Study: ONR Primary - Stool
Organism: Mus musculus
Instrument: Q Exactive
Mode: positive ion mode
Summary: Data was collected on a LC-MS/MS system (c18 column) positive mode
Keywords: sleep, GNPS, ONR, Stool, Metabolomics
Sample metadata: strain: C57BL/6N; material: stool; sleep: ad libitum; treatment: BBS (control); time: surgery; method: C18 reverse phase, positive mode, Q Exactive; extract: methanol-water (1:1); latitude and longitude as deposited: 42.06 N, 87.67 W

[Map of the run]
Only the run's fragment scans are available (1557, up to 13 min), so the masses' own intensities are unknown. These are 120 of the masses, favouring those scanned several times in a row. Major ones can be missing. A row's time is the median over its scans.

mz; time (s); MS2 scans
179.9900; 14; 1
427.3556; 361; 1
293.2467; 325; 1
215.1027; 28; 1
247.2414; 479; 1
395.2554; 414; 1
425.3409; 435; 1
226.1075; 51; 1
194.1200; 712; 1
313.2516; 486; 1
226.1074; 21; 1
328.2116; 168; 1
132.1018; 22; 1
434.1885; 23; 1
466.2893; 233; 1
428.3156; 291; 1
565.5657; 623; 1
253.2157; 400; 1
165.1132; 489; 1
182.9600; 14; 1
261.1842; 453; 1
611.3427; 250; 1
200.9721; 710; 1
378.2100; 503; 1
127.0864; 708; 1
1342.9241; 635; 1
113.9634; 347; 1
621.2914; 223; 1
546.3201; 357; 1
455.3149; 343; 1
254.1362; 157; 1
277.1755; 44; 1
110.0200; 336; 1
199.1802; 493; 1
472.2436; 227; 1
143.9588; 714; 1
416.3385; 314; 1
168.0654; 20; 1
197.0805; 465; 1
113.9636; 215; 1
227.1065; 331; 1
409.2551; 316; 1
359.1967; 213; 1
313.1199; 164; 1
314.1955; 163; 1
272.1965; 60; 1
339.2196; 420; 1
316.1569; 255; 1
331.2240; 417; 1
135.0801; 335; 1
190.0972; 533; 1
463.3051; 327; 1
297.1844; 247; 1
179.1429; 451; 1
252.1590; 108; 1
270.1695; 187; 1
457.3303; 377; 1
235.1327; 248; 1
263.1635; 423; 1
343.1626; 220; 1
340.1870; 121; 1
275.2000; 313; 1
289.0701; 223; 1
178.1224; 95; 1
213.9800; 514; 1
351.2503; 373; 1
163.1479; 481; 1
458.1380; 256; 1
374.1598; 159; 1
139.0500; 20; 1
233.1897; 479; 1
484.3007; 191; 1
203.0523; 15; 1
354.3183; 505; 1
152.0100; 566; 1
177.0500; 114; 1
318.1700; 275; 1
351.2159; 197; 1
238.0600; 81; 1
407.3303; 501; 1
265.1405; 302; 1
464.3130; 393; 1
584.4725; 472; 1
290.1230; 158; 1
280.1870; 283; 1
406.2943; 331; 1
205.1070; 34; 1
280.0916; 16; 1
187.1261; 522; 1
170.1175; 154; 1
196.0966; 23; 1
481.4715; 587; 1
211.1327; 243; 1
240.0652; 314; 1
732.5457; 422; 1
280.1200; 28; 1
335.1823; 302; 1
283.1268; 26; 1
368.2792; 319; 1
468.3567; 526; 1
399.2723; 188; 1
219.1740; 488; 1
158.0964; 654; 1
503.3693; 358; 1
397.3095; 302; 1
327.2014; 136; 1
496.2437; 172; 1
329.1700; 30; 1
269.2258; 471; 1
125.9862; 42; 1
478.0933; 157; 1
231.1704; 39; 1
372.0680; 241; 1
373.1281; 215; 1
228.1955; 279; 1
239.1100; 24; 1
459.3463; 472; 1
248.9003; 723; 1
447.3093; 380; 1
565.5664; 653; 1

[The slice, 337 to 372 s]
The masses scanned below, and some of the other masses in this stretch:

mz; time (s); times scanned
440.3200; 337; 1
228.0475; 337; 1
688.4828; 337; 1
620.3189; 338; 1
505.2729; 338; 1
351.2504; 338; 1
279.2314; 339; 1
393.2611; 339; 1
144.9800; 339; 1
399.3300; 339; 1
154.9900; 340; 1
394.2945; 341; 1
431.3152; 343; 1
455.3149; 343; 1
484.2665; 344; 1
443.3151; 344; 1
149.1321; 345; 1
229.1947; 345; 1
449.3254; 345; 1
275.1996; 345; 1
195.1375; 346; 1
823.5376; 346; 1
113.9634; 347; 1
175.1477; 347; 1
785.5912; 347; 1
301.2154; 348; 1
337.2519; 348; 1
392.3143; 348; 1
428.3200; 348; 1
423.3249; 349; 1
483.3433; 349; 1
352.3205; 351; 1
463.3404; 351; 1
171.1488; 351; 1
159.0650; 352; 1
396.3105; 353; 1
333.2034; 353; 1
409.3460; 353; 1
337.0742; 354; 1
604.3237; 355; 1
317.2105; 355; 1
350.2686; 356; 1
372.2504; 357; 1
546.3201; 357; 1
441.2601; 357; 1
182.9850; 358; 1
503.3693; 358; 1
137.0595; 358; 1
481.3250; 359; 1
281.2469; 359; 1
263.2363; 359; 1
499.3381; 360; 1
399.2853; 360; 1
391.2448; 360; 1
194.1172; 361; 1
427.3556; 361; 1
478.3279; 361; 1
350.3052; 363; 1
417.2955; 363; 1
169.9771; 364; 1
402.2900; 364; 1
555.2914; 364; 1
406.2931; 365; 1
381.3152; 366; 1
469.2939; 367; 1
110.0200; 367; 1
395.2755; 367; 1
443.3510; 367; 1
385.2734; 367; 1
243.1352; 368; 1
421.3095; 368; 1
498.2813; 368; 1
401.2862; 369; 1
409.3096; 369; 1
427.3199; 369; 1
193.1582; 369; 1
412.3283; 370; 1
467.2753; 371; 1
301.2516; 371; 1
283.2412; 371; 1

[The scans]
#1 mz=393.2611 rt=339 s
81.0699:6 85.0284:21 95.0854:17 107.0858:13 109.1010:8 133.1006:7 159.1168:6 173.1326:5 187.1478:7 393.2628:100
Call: Low-mass fragments fit 173.1326 C13H17+, 159.1168 C12H15+, 133.1006 C10H13+, 109.1010 C8H13+, 107.0858 C8H11+, 95.0854 C7H11+, 85.0284 C4H5O2+, 81.0699 C6H9+. Candidate ion formulas, none certain: C21H38NaO5+ 0.11.

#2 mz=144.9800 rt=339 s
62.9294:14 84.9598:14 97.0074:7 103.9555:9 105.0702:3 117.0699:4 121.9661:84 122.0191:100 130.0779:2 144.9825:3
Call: Likely inorganic or metal-containing ion.

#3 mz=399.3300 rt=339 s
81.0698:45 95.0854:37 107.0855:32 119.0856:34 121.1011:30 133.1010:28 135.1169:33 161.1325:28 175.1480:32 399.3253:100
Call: Low-mass fragments fit 161.1325 C12H17+, 135.1169 C10H15+, 133.1010 C10H13+, 121.1011 C9H13+, 119.0856 C9H11+, 107.0855 C8H11+, 95.0854 C7H11+, 81.0698 C6H9+.

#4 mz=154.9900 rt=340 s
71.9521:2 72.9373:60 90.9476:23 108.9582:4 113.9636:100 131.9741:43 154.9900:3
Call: Likely inorganic or metal-containing ion.

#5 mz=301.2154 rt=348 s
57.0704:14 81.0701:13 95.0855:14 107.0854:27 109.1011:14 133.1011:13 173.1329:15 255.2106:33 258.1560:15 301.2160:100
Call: Composition C20H29O2+; not identified further.
Fragment ions:
301.2160 C20H29O2+ (precursor)
255.2106 C19H27+ (CH2O2 lost)
173.1329 C13H17+
133.1011 C10H13+
109.1011 C8H13+
107.0854 C8H11+
95.0855 C7H11+
81.0701 C6H9+
57.0704 C4H9+

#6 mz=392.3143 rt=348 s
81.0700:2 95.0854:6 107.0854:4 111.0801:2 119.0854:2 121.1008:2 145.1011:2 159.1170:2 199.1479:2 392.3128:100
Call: Candidate ion formulas, none certain: C24H42NO3+ 0.70. Top candidate: [M+H]+ of C24H41NO3. Assuming C24H42NO3+: assigned ions: 199.1479 C15H19+, 159.1170 C12H15+, 145.1011 C11H13+, 121.1008 C9H13+, 119.0854 C9H11+, 111.0801 C7H11O+, 107.0854 C8H11+, 95.0854 C7H11+, 81.0700 C6H9+.

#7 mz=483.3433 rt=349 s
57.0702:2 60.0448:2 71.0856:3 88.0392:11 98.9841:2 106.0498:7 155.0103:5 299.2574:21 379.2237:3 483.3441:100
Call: Low-mass fragments fit 106.0498 C3H8NO3+, 88.0392 C3H6NO2+, 71.0856 C5H11+, 60.0448 C2H6NO+, 57.0702 C4H9+. Candidate ion formulas, none certain: C26H47N2O6+ 0.13.

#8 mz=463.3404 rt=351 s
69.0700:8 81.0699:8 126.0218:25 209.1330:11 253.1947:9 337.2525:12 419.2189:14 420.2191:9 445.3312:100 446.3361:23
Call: Best ion formula, uncertain: C28H47O5+. A better scan would help confirm this.
Possible structures for C28H46O5 [M+H]+ (probability):
Hippuristanol, CC1CC2(OC3CC4C5CCC6CC(O)CCC6(C)C5C(O)CC4(C)C3C2(C)O)OC1(C)C: 0.25
CC1(C)CCCC2(OC3CC4C5CCC6CC(O)CCC6(C)C5C(O)CC4(C)C3C2(C)O)O1: 0.16
not listed: 0.59
Fragment ions:
445.3312 C28H45O4+ (H2O lost)
253.1947 C19H25+
209.1330 C16H17+
81.0699 C6H9+
69.0700 C5H9+

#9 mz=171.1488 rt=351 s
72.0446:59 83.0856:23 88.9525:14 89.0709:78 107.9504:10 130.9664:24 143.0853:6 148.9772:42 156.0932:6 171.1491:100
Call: Tentatively 3-Cyclohexyl-1,1-dimethylurea, CN(C)C(=O)NC1CCCCC1 (C9H18N2O, [M+H]+).
Possible structures for C9H18N2O [M+H]+ (probability):
3-Cyclohexyl-1,1-dimethylurea, CN(C)C(=O)NC1CCCCC1: 0.58
not listed: 0.42
Fragment ions:
171.1491 C9H19N2O+ (precursor)
89.0709 C3H9N2O+ (C6H10 lost)
83.0856 C6H11+ (C3H8N2O lost)
72.0446 C3H6NO+ (C6H13N lost)

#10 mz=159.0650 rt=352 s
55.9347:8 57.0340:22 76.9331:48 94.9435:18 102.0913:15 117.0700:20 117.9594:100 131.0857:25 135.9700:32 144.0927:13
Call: Likely inorganic or metal-containing ion. A better scan would help confirm this.

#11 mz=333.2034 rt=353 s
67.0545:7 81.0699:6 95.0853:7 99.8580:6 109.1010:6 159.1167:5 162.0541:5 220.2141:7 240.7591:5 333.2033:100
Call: Best ion formula, uncertain: C18H30NaO4+. A better scan would help confirm this.

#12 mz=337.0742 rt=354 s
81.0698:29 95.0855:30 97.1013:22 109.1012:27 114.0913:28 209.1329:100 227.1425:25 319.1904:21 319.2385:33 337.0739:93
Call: Low-mass fragments fit 114.0913 C6H12NO+, 109.1012 C8H13+, 97.1013 C7H13+, 95.0855 C7H11+, 81.0698 C6H9+.

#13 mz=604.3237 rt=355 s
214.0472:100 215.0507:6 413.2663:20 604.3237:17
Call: Best ion formula, uncertain: C34H47NNaO7+.
Possible structures for C34H47NO7 [M+Na]+ (probability):
CC(CCC(=O)O)C1CCC2C3C(O)CC4CC(OC(=O)CC5C(=O)Nc6ccccc65)CCC4(C)C3CC(O)C12C (in silico): 0.23
not listed: 0.77
Fragment ions:
604.3237 C34H47NNaO7+ (precursor)
413.2663 C24H38NaO4+
214.0472 C10H9NNaO3+

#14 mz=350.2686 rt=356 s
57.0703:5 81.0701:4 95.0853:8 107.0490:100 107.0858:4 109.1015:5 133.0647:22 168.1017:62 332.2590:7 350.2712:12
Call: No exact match. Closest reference: 3-hydroxytetradecanoyl 3-methoxytyramine, CCCCCCCCCCCC(O)CC(=O)NCCc1ccc(O)c(OC)c1 ([M+H]+ 394.2952), shifted by -44.0262 (-C2H4O). Ion C21H36NO3+, neutral C21H35NO3. The link is tentative.
Fragment ions:
350.2712 C21H36NO3+ (precursor)
332.2590 C21H34NO2+ (H2O lost)
168.1017 C9H14NO2+
109.1015 C8H13+
107.0858 C8H11+
107.0490 C7H7O+
95.0853 C7H11+
81.0701 C6H9+
57.0703 C4H9+

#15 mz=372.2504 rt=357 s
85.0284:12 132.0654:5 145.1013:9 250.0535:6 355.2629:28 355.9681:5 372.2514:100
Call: Elutes with scan 14, and the two masses fit one molecule, C21H35NO3, as [M+H]+ there and [M+Na]+ here. That would make the ion C21H35NNaO3+.

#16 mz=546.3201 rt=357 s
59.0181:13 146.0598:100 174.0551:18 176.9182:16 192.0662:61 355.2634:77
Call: Best ion formula, uncertain: C34H44NO5+. Another ion of the same compound would help confirm this.
Fragment ions:
355.2634 C24H35O2+
192.0662 C10H10NO3+
174.0551 C10H8NO2+
146.0598 C9H8NO+

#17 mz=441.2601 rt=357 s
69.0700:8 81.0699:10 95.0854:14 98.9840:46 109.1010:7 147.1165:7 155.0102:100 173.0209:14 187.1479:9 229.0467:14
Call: A weak lead: LPG O-14:1, C20H41O8P, [M+H]+.
Fragment ions:
229.0467 C6H14O7P+
187.1479 C14H19+
173.0209 C3H10O6P+
155.0102 C3H8O5P+
147.1165 C11H15+
109.1010 C8H13+
98.9840 H4O4P+
95.0854 C7H11+
81.0699 C6H9+
69.0700 C5H9+

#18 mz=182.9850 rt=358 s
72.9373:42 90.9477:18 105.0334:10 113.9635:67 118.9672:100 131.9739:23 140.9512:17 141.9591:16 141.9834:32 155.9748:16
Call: Likely inorganic or metal-containing ion.

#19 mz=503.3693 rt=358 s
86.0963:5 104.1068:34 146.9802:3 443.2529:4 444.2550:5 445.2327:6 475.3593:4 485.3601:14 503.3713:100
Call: Mass differences fit H2O to 485.3601. Low-mass fragments fit 104.1068 C5H14NO+, 86.0963 C5H12N+. Commonly read as 104.1068 (choline), 86.0963 (leucine or isoleucine immonium), though other structures fit. Candidate ion formulas, none certain: C26H51N2O7+ 0.48.

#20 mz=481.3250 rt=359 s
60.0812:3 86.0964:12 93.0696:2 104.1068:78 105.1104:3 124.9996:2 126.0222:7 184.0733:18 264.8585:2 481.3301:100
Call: Low-mass fragments fit 104.1068 C5H14NO+, 86.0964 C5H12N+. Commonly read as 104.1068 (choline), though other structures fit.

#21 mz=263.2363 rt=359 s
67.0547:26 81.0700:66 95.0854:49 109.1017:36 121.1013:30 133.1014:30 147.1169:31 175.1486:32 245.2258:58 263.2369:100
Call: Composition C18H31O+; not identified further. Class: Fatty Acyls.
Fragment ions:
263.2369 C18H31O+ (precursor)
245.2258 C18H29+ (H2O lost)
175.1486 C13H19+ (C5H12O lost)
147.1169 C11H15+
133.1014 C10H13+
121.1013 C9H13+
109.1017 C8H13+
95.0854 C7H11+
81.0700 C6H9+
67.0547 C5H7+

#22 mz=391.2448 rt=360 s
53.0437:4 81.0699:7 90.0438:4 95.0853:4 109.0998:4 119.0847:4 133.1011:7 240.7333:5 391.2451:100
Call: Best ion formula, uncertain: C21H36NaO5+. A better scan would help confirm this.
Fragment ions:
391.2451 C21H36NaO5+ (precursor)
133.1011 C10H13+
119.0847 C9H11+
95.0853 C7H11+
81.0699 C6H9+

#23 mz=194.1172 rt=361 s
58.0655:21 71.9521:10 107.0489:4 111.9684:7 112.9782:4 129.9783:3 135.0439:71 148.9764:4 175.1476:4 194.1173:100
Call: C11H16NO2+; most likely C11H16NO2 as [M]+. No structure assigned.
Possible structures for C11H16NO2 [M]+ (probability):
(4-carboxyphenyl)methyl-trimethylazanium, C[N+](C)(C)Cc1ccc(C(=O)O)cc1: 0.48
(3-carboxyphenyl)methyl-trimethylazanium, C[N+](C)(C)Cc1cccc(C(=O)O)c1: 0.03
not listed: 0.49
Fragment ions:
194.1173 C11H16NO2+ (precursor)
135.0439 C8H7O2+ (C3H9N lost)
107.0489 C7H7O+ (C4H9NO lost)
58.0655 C3H8N+

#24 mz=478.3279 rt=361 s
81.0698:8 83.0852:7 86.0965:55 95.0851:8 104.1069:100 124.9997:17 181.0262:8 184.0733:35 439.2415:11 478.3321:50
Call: Candidate ion formulas, none certain: C24H49NO6P+ 0.74. Top candidate: [M+H]+ of C24H48NO6P. Assuming C24H49NO6P+: fragments: 184.0733 C5H15NO4P+, 181.0262 C5H10O5P+, 124.9997 C2H6O4P+, 104.1069 C5H14NO+, 95.0851 C7H11+, 86.0965 C5H12N+, 83.0852 C6H11+, 81.0698 C6H9+.

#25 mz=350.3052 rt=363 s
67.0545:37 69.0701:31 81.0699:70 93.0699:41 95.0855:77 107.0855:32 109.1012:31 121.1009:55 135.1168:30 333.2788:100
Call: Composition C22H40NO2+; not identified further.
Fragment ions:
333.2788 C22H37O2+ (NH3 lost)
135.1168 C10H15+
121.1009 C9H13+
109.1012 C8H13+
107.0855 C8H11+
95.0855 C7H11+
93.0699 C7H9+
81.0699 C6H9+
69.0701 C5H9+
67.0545 C5H7+

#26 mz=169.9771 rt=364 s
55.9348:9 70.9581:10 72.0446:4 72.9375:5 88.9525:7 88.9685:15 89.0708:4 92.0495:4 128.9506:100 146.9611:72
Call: Likely inorganic or metal-containing ion.

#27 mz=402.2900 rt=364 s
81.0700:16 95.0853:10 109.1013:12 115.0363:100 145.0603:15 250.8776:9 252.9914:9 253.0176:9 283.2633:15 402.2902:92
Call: Low-mass fragments fit 145.0603 C5H9N2O3+, 109.1013 C8H13+, 95.0853 C7H11+, 81.0700 C6H9+.

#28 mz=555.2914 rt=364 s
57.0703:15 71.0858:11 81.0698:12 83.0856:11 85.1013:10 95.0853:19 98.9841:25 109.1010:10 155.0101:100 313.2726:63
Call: Probably LPI 16:0, C25H49O12P, as [M+H-H2O]+.
Fragment ions:
313.2726 C19H37O3+
155.0101 C3H8O5P+
109.1010 C8H13+
98.9841 H4O4P+
95.0853 C7H11+
85.1013 C6H13+
83.0856 C6H11+
81.0698 C6H9+
71.0858 C5H11+
57.0703 C4H9+

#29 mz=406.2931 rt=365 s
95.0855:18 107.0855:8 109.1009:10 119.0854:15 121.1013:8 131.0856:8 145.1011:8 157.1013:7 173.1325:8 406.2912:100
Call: Low-mass fragments fit 173.1325 C13H17+, 157.1013 C12H13+, 145.1011 C11H13+, 131.0856 C10H11+, 121.1013 C9H13+, 119.0854 C9H11+, 109.1009 C8H13+, 107.0855 C8H11+, 95.0855 C7H11+. Candidate ion formulas, none certain: C24H40NO4+ 0.31. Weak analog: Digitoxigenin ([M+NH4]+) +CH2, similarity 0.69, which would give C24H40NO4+.

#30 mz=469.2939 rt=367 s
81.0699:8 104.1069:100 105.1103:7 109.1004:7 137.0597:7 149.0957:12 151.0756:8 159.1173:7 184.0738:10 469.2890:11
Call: Best ion formula, uncertain: C29H41O5+. Another ion of the same compound would help confirm this. Some main peaks are unassigned, so the spectrum may be mixed.

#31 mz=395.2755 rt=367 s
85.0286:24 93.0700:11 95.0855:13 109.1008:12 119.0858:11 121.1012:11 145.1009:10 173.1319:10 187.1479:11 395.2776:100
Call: Low-mass fragments fit 173.1319 C13H17+, 145.1009 C11H13+, 121.1012 C9H13+, 119.0858 C9H11+, 109.1008 C8H13+, 95.0855 C7H11+, 93.0700 C7H9+, 85.0286 C4H5O2+.

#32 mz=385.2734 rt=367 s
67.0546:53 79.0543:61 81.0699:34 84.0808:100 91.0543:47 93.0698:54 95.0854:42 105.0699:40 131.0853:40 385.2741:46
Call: Low-mass fragments fit 131.0853 C10H11+, 105.0699 C8H9+, 95.0854 C7H11+, 93.0698 C7H9+, 91.0543 C7H7+, 84.0808 C5H10N+, 81.0699 C6H9+, 79.0543 C6H7+, 67.0546 C5H7+. Commonly read as 91.0543 (benzyl or tropylium), 84.0808 (lysine or pipecolate immonium), though other structures fit.

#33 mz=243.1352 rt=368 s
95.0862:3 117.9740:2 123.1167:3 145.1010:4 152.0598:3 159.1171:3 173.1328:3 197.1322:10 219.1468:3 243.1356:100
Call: Best ion formula, uncertain: C14H20NaO2+. A better scan would help confirm this.
Possible structures for C14H20O2 [M+Na]+ (probability):
2-Phenylethyl hexanoate, CCCCCC(=O)OCCc1ccccc1: 0.15
not listed: 0.85
Fragment ions:
243.1356 C14H20NaO2+ (precursor)
173.1328 C13H17+ (CH3NaO2 lost)
159.1171 C12H15+ (C2H5NaO2 lost)
145.1010 C11H13+ (C3H7NaO2 lost)
123.1167 C9H15+
95.0862 C7H11+

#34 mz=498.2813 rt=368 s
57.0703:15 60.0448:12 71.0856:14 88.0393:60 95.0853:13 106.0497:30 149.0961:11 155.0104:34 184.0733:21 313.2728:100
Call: A weak lead: LPS 16:0, C22H44NO9P, [M+H]+.
Fragment ions:
313.2728 C19H37O3+
184.0733 C5H15NO4P+
155.0104 C3H8O5P+
149.0961 C10H13O+
106.0497 C3H8NO3+
95.0853 C7H11+
88.0393 C3H6NO2+
71.0856 C5H11+
60.0448 C2H6NO+
57.0703 C4H9+

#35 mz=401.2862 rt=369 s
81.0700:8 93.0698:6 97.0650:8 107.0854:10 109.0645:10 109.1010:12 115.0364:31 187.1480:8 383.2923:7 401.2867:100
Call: C20H42NaO6+; most likely C20H42O6 as [M+Na]+. No structure assigned. A better scan would help confirm this.
Fragment ions:
401.2867 C20H42NaO6+ (precursor)
187.1480 C14H19+
115.0364 C3H8NaO3+
109.1010 C8H13+
109.0645 C7H9O+
107.0854 C8H11+
97.0650 C6H9O+
93.0698 C7H9+
81.0700 C6H9+

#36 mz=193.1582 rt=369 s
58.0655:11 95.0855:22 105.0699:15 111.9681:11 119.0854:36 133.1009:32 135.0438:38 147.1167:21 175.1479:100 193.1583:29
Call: C13H21O+; most likely C13H20O as [M+H]+. No structure assigned.
Fragment ions:
193.1583 C13H21O+ (precursor)
175.1479 C13H19+ (H2O lost)
147.1167 C11H15+ (C2H6O lost)
133.1009 C10H13+ (C3H8O lost)
119.0854 C9H11+ (C4H10O lost)
105.0699 C8H9+ (C5H12O lost)
95.0855 C7H11+ (C6H10O lost)

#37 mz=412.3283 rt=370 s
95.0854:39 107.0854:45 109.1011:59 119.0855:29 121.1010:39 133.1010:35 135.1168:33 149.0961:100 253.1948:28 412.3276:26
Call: Low-mass fragments fit 149.0961 C10H13O+, 135.1168 C10H15+, 133.1010 C10H13+, 121.1010 C9H13+, 119.0855 C9H11+, 109.1011 C8H13+, 107.0854 C8H11+, 95.0854 C7H11+.

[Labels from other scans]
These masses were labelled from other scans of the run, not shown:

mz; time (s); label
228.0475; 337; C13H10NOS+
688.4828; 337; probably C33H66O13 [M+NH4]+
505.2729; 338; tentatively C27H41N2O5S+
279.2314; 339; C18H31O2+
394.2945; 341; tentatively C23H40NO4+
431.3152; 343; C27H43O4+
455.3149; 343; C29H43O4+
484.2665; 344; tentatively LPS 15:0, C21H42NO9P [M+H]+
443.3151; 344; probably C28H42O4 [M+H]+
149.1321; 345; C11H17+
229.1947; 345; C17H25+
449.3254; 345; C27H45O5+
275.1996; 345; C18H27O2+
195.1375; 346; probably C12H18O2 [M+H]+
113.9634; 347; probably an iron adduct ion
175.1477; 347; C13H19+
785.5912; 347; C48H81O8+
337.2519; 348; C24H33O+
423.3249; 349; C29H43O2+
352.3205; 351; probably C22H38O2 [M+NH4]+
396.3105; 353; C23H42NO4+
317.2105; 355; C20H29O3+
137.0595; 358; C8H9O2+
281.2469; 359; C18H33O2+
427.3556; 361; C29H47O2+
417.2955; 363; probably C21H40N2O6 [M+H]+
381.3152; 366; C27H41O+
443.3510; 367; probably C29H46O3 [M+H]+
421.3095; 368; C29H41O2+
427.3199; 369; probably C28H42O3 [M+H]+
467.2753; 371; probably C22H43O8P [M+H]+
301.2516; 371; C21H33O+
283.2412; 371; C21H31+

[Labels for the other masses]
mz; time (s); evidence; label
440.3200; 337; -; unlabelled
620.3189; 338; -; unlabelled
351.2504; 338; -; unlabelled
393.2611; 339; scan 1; unlabelled
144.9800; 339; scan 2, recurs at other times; probably an inorganic or metal-containing ion (perhaps background, or a peak's tail)
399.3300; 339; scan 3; unlabelled
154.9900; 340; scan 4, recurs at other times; probably an inorganic or metal-containing ion (perhaps background, or a peak's tail)
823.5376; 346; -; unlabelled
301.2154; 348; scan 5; C20H29O2+
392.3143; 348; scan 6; unlabelled
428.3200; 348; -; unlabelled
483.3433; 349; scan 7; unlabelled
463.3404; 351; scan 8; tentatively C28H47O5+
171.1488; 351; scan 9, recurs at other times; tentatively 3-Cyclohexyl-1,1-dimethylurea, C9H18N2O [M+H]+ (perhaps background, or a peak's tail)
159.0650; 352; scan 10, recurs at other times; probably an inorganic or metal-containing ion (perhaps background, or a peak's tail)
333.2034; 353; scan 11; tentatively C18H30NaO4+
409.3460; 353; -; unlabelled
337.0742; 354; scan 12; unlabelled
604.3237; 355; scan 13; tentatively C34H47NNaO7+
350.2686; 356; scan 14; probably C21H35NO3 [M+H]+
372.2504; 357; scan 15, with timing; probably [M+Na]+ of the molecule that gives 350.2686 (C21H35NO3)
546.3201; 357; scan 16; tentatively C34H44NO5+
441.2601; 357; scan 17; tentatively LPG O-14:1, C20H41O8P [M+H]+
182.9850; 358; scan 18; probably an inorganic or metal-containing ion
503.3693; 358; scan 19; unlabelled
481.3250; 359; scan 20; unlabelled
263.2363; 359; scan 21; C18H31O+
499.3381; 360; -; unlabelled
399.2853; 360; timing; probably [M+H-H2O]+ of the molecule that gives 417.2955 (C21H40N2O6)
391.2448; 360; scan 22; tentatively C21H36NaO5+
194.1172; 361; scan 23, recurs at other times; probably C11H16NO2 [M]+ (perhaps background, or a peak's tail)
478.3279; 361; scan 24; unlabelled
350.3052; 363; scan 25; C22H40NO2+
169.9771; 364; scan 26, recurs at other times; probably an inorganic or metal-containing ion (perhaps background, or a peak's tail)
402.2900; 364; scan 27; unlabelled
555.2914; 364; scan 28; likely LPI 16:0, C25H49O12P [M+H-H2O]+
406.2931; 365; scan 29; unlabelled
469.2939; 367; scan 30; tentatively C29H41O5+ (the spectrum may be mixed)
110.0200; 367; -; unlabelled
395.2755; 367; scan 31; unlabelled
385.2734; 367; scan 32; unlabelled
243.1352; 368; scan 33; tentatively C14H20NaO2+
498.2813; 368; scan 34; tentatively LPS 16:0, C22H44NO9P [M+H]+
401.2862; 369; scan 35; probably C20H42O6 [M+Na]+
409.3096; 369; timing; probably [M+H-H2O]+ of the molecule that gives 427.3199 (C28H42O3)
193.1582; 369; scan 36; probably C13H20O [M+H]+
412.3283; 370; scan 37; unlabelled

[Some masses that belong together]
- At 356 s, 2 masses probably come from one molecule, C21H35NO3: 350.2686 [M+H]+ and 372.2504 [M+Na]+.
- At 363 s, 2 masses probably come from one molecule, C21H40N2O6: 417.2955 [M+H]+ and 399.2853 [M+H-H2O]+.
- At 369 s, 2 masses probably come from one molecule, C28H42O3: 427.3199 [M+H]+ and 409.3096 [M+H-H2O]+.